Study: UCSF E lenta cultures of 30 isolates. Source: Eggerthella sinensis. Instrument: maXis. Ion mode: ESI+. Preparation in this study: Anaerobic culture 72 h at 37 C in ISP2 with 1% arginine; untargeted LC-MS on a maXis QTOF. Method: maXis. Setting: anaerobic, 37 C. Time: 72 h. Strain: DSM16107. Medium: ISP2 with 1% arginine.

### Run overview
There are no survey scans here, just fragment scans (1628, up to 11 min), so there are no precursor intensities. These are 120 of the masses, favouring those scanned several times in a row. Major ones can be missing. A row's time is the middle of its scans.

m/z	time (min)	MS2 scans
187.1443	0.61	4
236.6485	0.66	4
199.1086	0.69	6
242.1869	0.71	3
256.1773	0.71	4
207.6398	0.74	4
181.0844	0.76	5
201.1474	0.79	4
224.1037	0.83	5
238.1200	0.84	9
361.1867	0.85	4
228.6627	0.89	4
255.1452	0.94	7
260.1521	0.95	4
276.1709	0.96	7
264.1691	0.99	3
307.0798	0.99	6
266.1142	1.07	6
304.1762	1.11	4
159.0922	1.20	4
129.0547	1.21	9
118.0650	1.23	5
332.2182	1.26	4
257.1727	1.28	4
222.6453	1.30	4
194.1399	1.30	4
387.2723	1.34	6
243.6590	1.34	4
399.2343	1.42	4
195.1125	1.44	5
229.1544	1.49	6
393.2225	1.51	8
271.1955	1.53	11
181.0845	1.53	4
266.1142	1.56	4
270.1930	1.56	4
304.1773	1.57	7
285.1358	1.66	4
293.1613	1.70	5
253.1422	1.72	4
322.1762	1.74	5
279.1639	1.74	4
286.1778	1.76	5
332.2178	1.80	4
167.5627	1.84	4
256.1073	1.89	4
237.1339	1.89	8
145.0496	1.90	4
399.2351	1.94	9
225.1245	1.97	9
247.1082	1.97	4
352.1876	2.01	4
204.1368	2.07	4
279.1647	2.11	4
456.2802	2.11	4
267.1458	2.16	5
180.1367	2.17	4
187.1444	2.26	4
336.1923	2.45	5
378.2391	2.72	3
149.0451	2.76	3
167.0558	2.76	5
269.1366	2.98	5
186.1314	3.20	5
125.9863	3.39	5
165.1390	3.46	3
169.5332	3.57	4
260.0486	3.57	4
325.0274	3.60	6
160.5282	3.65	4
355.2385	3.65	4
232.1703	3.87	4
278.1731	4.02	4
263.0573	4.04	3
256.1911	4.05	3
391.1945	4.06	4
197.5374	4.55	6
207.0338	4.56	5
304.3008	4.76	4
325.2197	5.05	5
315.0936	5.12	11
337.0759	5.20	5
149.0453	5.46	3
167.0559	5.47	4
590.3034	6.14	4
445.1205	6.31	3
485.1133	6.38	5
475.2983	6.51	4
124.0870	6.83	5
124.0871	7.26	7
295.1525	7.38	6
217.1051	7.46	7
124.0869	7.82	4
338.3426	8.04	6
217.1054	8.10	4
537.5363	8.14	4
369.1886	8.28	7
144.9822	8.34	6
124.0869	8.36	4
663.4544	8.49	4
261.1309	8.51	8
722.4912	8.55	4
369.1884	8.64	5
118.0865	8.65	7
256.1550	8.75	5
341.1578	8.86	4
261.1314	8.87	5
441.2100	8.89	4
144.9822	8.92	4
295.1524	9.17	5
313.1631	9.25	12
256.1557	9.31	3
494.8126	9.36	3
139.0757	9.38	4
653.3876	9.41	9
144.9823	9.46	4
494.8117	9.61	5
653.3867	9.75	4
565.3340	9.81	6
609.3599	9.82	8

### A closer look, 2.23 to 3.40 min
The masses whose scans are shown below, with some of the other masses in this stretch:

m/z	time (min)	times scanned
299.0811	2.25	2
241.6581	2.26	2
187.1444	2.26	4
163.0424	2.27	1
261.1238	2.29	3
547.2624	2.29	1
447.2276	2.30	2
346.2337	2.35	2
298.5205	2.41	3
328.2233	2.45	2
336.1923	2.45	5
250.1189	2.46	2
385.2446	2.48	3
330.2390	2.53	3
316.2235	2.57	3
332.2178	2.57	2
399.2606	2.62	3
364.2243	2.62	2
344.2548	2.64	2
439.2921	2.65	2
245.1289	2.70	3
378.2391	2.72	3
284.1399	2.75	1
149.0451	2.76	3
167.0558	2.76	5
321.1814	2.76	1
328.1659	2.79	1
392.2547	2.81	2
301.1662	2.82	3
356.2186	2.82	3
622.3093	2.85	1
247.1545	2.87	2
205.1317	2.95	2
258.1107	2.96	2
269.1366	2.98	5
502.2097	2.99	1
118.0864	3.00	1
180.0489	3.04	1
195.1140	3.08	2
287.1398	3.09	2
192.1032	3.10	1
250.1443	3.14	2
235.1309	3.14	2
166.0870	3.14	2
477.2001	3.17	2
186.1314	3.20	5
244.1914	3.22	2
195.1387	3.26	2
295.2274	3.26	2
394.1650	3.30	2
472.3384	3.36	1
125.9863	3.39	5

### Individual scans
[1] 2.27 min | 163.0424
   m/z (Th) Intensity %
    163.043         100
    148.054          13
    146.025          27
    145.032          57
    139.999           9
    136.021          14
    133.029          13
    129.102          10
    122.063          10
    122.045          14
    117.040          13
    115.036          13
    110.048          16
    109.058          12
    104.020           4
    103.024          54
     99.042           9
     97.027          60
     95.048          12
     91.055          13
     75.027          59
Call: Losses from the precursor: H2O to 145.032.

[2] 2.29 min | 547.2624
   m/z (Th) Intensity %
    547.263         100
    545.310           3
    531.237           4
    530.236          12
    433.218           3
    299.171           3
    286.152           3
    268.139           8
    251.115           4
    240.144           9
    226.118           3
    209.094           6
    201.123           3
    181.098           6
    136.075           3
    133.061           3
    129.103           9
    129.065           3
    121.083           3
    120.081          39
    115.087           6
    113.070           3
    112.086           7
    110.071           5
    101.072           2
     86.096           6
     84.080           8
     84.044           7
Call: Ion C24H35N8O7+, likely [M+H]+ of C24H34N8O7; structure open. (p = 0.98). Likely class: Polypeptides.
Candidates for C24H34N8O7 [M+H]+, with the chance of each:
N=C(N)NCCCC(NC(=O)C1CCC(=O)N1)C(=O)NC(Cc1ccccc1)C(=O)NC(CC(N)=O)C(=O)O (in silico) 21%
other 79%
Peaks:
547.263 precursor
530.236 C24H32N7O7+
286.152 C11H20N5O4+
251.115 C11H15N4O3+
240.144 C9H22NO6+
209.094 C13H11N3+•
201.123 C9H17N2O3+
181.098 C9H13N2O2+
136.075 C8H10NO+
133.061 C4H9N2O3+
129.103 C6H13N2O+
129.065 C5H9N2O2+
120.081 C8H10N+
115.087 C5H11N2O+
112.086 C5H10N3+
110.071 C5H8N3+
101.072 C4H9N2O+
86.096 C5H12N+
84.080 C5H10N+
84.044 C4H6NO+

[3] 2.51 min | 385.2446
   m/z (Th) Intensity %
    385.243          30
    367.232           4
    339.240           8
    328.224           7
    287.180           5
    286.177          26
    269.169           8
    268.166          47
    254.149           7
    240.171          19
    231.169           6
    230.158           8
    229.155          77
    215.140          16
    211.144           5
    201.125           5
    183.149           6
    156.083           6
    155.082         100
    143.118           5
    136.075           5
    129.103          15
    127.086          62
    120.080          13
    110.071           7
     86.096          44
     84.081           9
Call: Ion C18H33N4O5+, likely [M+H]+ of C18H32N4O5; structure open. (p = 0.97). Likely class: Polypeptides.
Peaks:
385.243 precursor
339.240 C17H31N4O3+
328.224 C16H30N3O4+
286.177 C13H24N3O4+
268.166 C13H22N3O3+
254.149 C12H20N3O3+
240.171 C12H22N3O2+
231.169 C11H23N2O3+
229.155 C11H21N2O3+
215.140 C10H19N2O3+
211.144 C11H19N2O2+
183.149 C10H19N2O+
155.082 C7H11N2O2+
143.118 C7H15N2O+
129.103 C6H13N2O+
127.086 C6H11N2O+
120.080 C8H10N+
110.071 C5H8N3+
86.096 C5H12N+
84.081 C5H10N+

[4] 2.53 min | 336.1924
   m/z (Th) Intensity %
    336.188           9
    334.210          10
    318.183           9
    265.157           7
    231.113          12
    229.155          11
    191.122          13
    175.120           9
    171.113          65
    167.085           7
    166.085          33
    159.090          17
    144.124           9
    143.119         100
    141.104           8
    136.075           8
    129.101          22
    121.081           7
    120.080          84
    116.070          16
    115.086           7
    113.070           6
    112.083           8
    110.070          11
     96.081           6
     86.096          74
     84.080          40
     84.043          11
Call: Ion C17H26N3O4+, likely [M+H]+ of C17H25N3O4; structure open. (p = 0.92).
Candidates for C17H25N3O4 [M+H]+, with the chance of each:
Gly-Leu-Phe, CC(C)CC(NC(=O)CN)C(=O)NC(Cc1ccccc1)C(=O)O 19%
Leu-Gly-Phe, CC(C)CC(N)C(=O)NCC(=O)NC(Cc1ccccc1)C(=O)O 5%
Val-Ala-Phe, CC(NC(=O)C(N)C(C)C)C(=O)NC(Cc1ccccc1)C(=O)O 4%
other 72%
Peaks:
318.183 C17H24N3O3+
265.157 C14H21N2O3+
231.113 C13H15N2O2+
229.155 C11H21N2O3+
171.113 C8H15N2O2+
167.085 C13H11+
143.119 C7H15N2O+
136.075 C8H10NO+
115.086 C5H11N2O+
113.070 C5H9N2O+
96.081 C6H10N+
86.096 C5H12N+
84.080 C5H10N+

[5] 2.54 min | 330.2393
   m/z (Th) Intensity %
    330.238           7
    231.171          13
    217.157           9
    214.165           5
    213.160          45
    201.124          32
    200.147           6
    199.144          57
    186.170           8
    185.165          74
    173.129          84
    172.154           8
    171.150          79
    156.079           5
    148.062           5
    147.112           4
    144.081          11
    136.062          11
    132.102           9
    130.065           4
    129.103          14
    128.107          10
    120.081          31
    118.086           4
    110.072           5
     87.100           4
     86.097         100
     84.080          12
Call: Ion C16H32N3O4+, likely [M+H]+ of C16H31N3O4; structure open. (p = 0.99).
Candidates for C16H31N3O4 [M+H]+, with the chance of each:
Leu-Val-Val, CC(C)CC(N)C(=O)NC(C(=O)NC(C(=O)O)C(C)C)C(C)C 8%
Ile-Val-Val, CCC(C)C(N)C(=O)NC(C(=O)NC(C(=O)O)C(C)C)C(C)C 4%
other 88%
Peaks:
330.238 precursor
231.171 C11H23N2O3+
213.160 C11H21N2O2+
201.124 C9H17N2O3+
199.144 C10H19N2O2+
185.165 C10H21N2O+
173.129 C8H17N2O2+
171.150 C9H19N2O+
147.112 C6H15N2O2+
144.081 C10H10N+
132.102 C6H14NO2+
130.065 C9H8N+
129.103 C6H13N2O+
128.107 C7H14NO+
120.081 C8H10N+
118.086 C5H12NO2+
86.097 C5H12N+
84.080 C5H10N+

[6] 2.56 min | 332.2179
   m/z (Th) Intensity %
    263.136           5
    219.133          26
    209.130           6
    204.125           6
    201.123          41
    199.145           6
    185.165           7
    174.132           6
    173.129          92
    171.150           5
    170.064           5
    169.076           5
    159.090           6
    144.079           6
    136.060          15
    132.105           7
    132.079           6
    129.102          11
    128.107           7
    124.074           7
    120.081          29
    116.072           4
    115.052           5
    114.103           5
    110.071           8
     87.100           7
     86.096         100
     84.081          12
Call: Ion C15H30N3O5+, likely [M+H]+ of C15H29N3O5; structure open. (p = 0.98).
Peaks:
219.133 C9H19N2O4+
201.123 C9H17N2O3+
199.145 C10H19N2O2+
185.165 C10H21N2O+
173.129 C8H17N2O2+
171.150 C9H19N2O+
169.076 C11H9N2+
136.060 C4H10NO4+
129.102 C6H13N2O+
128.107 C7H14NO+
120.081 C8H10N+
116.072 C5H10NO2+
114.103 C5H12N3+
110.071 C5H8N3+
86.096 C5H12N+
84.081 C5H10N+

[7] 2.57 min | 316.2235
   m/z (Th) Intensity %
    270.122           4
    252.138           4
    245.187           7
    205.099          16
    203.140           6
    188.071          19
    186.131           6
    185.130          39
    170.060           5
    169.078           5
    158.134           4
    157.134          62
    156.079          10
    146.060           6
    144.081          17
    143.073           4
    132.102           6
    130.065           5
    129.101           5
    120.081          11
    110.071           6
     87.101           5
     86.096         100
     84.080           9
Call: Ion C15H30N3O4+, likely [M+H]+ of C15H29N3O4; structure open. (p = 0.98).
Peaks:
245.187 C12H25N2O3+
203.140 C9H19N2O3+
185.130 C9H17N2O2+
170.060 C11H8NO+
157.134 C8H17N2O+
146.060 C9H8NO+
144.081 C10H10N+
132.102 C6H14NO2+
130.065 C9H8N+
120.081 C8H10N+
110.071 C5H8N3+
86.096 C5H12N+
84.080 C5H10N+

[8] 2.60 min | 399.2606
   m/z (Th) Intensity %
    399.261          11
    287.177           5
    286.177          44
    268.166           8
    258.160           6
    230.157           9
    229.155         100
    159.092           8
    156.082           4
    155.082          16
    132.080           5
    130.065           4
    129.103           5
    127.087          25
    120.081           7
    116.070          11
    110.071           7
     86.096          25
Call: Ion C19H35N4O5+, likely [M+H]+ of C19H34N4O5; structure open. (p = 0.99).
Peaks:
399.261 precursor
287.177 C17H23N2O2+
286.177 C13H24N3O4+
268.166 C13H22N3O3+
229.155 C11H21N2O3+
159.092 C10H11N2+
156.082 C11H10N+
155.082 C7H11N2O2+
132.080 C9H10N+
130.065 C9H8N+
129.103 C6H13N2O+
127.087 C6H11N2O+
120.081 C8H10N+
116.070 C5H10NO2+
110.071 C5H8N3+
86.096 C5H12N+

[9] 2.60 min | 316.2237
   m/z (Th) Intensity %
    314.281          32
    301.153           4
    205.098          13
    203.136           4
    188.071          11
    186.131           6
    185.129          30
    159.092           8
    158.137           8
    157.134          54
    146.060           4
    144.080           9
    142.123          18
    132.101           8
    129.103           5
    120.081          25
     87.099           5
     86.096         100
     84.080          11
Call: Ion C15H30N3O4+, likely [M+H]+ of C15H29N3O4; structure open. (p = 0.98).
Peaks:
185.129 C9H17N2O2+
159.092 C10H11N2+
157.134 C8H17N2O+
146.060 C9H8NO+
144.080 C10H10N+
142.123 C8H16NO+
132.101 C6H14NO2+
129.103 C6H13N2O+
120.081 C8H10N+
86.096 C5H12N+
84.080 C5H10N+

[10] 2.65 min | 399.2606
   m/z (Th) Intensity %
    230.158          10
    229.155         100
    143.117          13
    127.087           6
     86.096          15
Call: Ion C19H35N4O5+, likely [M+H]+ of C19H34N4O5; structure open. (p = 0.99). Likely class: Polypeptides.
Peaks:
229.155 C11H21N2O3+
143.117 C7H15N2O+
127.087 C6H11N2O+
86.096 C5H12N+

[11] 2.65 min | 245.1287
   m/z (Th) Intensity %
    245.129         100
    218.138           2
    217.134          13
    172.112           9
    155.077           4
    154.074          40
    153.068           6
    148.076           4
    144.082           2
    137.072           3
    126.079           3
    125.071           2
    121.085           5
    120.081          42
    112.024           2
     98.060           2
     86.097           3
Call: Ion formula C14H17N2O2+; adduct and structure open. (p = 1.00). Likely class: Carboxylic acids and derivatives.
Peaks:
245.129 precursor
217.134 C13H17N2O+
172.112 C12H14N+
154.074 C7H10N2O2+•
148.076 C9H10NO+
144.082 C10H10N+
137.072 C7H9N2O+
125.071 C6H9N2O+
120.081 C8H10N+
98.060 C5H8NO+
86.097 C5H12N+

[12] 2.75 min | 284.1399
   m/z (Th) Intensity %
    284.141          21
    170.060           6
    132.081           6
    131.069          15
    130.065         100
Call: Level 2: cyclo(L-Trp-L-Pro) | C16H17N3O2 | [M+H]+ | O=C1NC(Cc2c[nH]c3ccccc23)C(=O)N2CCCC12. Compound class: Organic acids and derivatives / Carboxylic acids and derivatives.
Peaks:
284.141 precursor
170.060 C11H8NO+
132.081 C9H10N+
130.065 C9H8N+ indolylmethyl (quinolinium)

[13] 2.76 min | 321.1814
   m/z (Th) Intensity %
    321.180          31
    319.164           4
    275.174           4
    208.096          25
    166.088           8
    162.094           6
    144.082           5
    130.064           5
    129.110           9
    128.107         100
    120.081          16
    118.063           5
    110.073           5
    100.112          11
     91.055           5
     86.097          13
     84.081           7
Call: Ion C17H25N2O4+, likely [M+H]+ of C17H24N2O4; structure open. (p = 0.90). Likely class: Carboxylic acids and derivatives.
Candidates for C17H24N2O4 [M+H]+, with the chance of each:
CC(=O)NC(CC(C)C)C(=O)NC(Cc1ccccc1)C(=O)O 14%
other 86%
Peaks:
321.180 precursor
208.096 C11H14NO3+
144.082 C10H10N+
130.064 C9H8N+
128.107 C7H14NO+
120.081 C8H10N+
100.112 C6H14N+
91.055 C7H7+
86.097 C5H12N+
84.081 C5H10N+

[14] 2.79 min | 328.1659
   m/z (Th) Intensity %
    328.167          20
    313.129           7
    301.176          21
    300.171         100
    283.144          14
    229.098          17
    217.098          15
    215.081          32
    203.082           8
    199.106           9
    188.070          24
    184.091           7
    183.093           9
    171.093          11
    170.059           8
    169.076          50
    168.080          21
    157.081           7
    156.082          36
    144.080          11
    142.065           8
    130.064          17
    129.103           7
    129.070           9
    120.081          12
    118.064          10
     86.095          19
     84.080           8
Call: Ion C18H22N3O3+, likely [M+H]+ of C18H21N3O3; structure open. (p = 0.80).
Candidates for C18H21N3O3 [M+H]+, with the chance of each:
CC(C)C1NCC2c3[nH]c4ccccc4c3CC(C(=O)O)N2C1=O (in silico) 12%
other 88%
Peaks:
328.167 precursor
300.171 C17H22N3O2+
283.144 C17H19N2O2+
229.098 C13H13N2O2+
217.098 C12H13N2O2+
215.081 C12H11N2O2+
203.082 C11H11N2O2+
188.070 C11H10NO2+
171.093 C11H11N2+
169.076 C11H9N2+
156.082 C11H10N+
144.080 C10H10N+
142.065 C10H8N+
130.064 C9H8N+
129.103 C6H13N2O+
129.070 C10H9+
120.081 C8H10N+

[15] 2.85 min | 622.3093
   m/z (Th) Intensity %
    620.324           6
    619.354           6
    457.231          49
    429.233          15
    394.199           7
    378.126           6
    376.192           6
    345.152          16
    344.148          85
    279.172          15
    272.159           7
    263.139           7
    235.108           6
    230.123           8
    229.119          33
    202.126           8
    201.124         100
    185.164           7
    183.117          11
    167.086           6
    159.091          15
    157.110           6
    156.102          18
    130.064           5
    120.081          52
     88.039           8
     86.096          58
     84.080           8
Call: Ion C29H44N5O10+, likely [M+H]+ of C29H43N5O10; structure open. (p = 0.98).
Peaks:
457.231 C20H33N4O8+
429.233 C19H33N4O7+
394.199 C19H28N3O6+
378.126 C12H20N5O9+
376.192 C12H30N3O10+
279.172 C15H23N2O3+
272.159 C7H22N5O6+
263.139 C14H19N2O3+
235.108 C12H15N2O3+
229.119 C10H17N2O4+
201.124 C9H17N2O3+
185.164 C10H21N2O+
183.117 C14H15+
167.086 C13H11+
159.091 C10H11N2+
156.102 C8H14NO2+
120.081 C8H10N+
88.039 C3H6NO2+
86.096 C5H12N+
84.080 C5H10N+

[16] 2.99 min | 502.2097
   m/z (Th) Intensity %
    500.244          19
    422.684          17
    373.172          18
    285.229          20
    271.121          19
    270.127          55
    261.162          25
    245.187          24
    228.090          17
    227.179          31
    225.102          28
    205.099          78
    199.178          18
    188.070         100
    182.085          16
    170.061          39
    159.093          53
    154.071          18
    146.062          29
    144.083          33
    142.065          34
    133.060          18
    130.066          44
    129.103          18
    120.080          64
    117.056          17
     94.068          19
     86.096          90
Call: Ion C27H28N5O5+, likely [M+H]+ of C27H27N5O5; structure open. (p = 0.92). Likely class: Carboxylic acids and derivatives.
Candidates for C27H27N5O5 [M+H]+, with the chance of each:
O=C1CCC(C(=O)NC(Cc2c[nH]c3ccccc23)C(=O)NC(Cc2c[nH]c3ccccc23)C(=O)O)N1 (in silico) 14%
other 86%
Peaks:
271.121 C16H17NO3+•
270.127 C20H16N+
261.162 C15H21N2O2+
227.179 C17H23+
225.102 C14H13N2O+
182.085 C12H10N2+•
170.061 C11H8NO+
154.071 C4H12NO5+
142.065 C10H8N+
133.060 C4H9N2O3+
130.066 C9H8N+
129.103 C6H13N2O+
120.080 C8H10N+
117.056 C5H9O3+
86.096 C5H12N+

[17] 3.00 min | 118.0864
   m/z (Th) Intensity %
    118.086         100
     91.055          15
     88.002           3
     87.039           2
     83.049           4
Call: Ion formula C5H12NO2+; adduct and structure open.

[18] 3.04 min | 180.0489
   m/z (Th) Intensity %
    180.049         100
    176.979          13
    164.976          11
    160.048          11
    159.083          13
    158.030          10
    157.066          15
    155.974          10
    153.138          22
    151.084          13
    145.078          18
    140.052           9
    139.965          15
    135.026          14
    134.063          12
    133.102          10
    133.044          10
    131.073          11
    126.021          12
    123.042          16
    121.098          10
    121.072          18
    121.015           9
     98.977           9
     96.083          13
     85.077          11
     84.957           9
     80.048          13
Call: Losses from the precursor: CH3NO to 135.026.

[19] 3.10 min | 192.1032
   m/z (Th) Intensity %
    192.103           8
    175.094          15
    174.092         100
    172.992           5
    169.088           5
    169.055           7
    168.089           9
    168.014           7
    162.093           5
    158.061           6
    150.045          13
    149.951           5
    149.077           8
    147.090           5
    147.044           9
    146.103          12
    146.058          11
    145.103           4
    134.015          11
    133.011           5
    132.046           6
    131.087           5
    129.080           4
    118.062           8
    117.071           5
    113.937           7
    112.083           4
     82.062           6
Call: Best ion formula, uncertain: C11H14NO2+. (p = 0.87).
Peaks:
192.103 precursor
174.092 C11H12NO+
158.061 C10H8NO+
147.044 C9H7O2+

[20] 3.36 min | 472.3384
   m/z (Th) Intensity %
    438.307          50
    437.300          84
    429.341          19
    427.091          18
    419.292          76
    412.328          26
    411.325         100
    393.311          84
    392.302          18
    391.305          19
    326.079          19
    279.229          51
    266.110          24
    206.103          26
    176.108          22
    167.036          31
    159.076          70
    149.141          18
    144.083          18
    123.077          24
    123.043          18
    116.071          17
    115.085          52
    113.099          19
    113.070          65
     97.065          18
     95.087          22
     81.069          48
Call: Best ion formula, uncertain: C24H46N3O6+. (p = 0.58).
Candidates for C24H45N3O6 [M+H]+, with the chance of each:
NC(=O)NCCCC(NC(=O)CCCCCCCCCCCCCCCCC(=O)O)C(=O)O (in silico) 21%
other 79%
Peaks:
438.307 C24H42N2O5+•
437.300 C24H41N2O5+
419.292 C24H39N2O4+
411.325 C23H43N2O4+
393.311 C23H41N2O3+
392.302 C20H42NO6+
391.305 C21H43O6+
279.229 C13H31N2O4+
206.103 C8H16NO5+
176.108 C11H14NO+
123.077 C3H11N2O3+
123.043 C5H5N3O+•
116.071 C5H10NO2+
113.070 C5H9N2O+
97.065 C6H9O+
81.069 C6H9+

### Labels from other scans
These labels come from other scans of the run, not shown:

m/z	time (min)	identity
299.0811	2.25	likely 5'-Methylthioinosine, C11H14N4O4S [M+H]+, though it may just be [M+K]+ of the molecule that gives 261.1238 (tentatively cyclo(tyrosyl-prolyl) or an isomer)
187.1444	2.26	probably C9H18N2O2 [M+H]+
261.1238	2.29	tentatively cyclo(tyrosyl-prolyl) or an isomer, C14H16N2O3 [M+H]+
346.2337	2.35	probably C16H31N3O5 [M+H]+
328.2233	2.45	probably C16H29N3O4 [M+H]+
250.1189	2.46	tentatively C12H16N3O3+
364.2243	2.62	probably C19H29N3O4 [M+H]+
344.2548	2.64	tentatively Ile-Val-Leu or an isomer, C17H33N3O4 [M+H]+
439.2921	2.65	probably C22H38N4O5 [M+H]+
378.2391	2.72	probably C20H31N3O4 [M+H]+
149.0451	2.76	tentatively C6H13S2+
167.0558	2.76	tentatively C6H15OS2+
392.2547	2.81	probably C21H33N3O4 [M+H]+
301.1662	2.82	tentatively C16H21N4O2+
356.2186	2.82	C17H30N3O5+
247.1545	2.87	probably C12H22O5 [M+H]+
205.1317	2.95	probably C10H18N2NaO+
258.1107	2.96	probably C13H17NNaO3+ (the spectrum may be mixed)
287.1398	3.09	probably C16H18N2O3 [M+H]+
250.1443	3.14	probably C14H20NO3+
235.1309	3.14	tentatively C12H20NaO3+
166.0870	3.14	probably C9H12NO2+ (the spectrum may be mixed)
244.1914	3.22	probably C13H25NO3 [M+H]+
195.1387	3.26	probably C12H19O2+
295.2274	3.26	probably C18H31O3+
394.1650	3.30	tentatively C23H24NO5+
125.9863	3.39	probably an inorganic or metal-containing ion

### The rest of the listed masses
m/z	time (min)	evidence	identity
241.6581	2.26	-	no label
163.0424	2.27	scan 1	no label
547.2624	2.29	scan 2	probably C24H34N8O7 [M+H]+
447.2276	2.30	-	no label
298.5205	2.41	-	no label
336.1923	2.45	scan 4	probably C17H25N3O4 [M+H]+
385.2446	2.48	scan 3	probably C18H32N4O5 [M+H]+
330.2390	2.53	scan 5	probably C16H31N3O4 [M+H]+
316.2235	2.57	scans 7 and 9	probably C15H29N3O4 [M+H]+
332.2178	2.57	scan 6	probably C15H29N3O5 [M+H]+
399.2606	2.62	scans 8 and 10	probably C19H34N4O5 [M+H]+
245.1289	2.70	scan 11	C14H17N2O2+
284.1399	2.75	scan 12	putatively cyclo(L-Trp-L-Pro), C16H17N3O2 [M+H]+
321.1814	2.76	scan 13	probably C17H24N2O4 [M+H]+
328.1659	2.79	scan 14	probably C18H21N3O3 [M+H]+
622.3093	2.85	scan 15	probably C29H43N5O10 [M+H]+
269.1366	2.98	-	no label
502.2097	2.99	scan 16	probably C27H27N5O5 [M+H]+
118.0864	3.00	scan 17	probably C5H12NO2+
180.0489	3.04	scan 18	no label
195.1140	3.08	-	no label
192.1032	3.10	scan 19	tentatively C11H14NO2+
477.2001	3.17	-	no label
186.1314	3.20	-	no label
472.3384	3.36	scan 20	tentatively C24H46N3O6+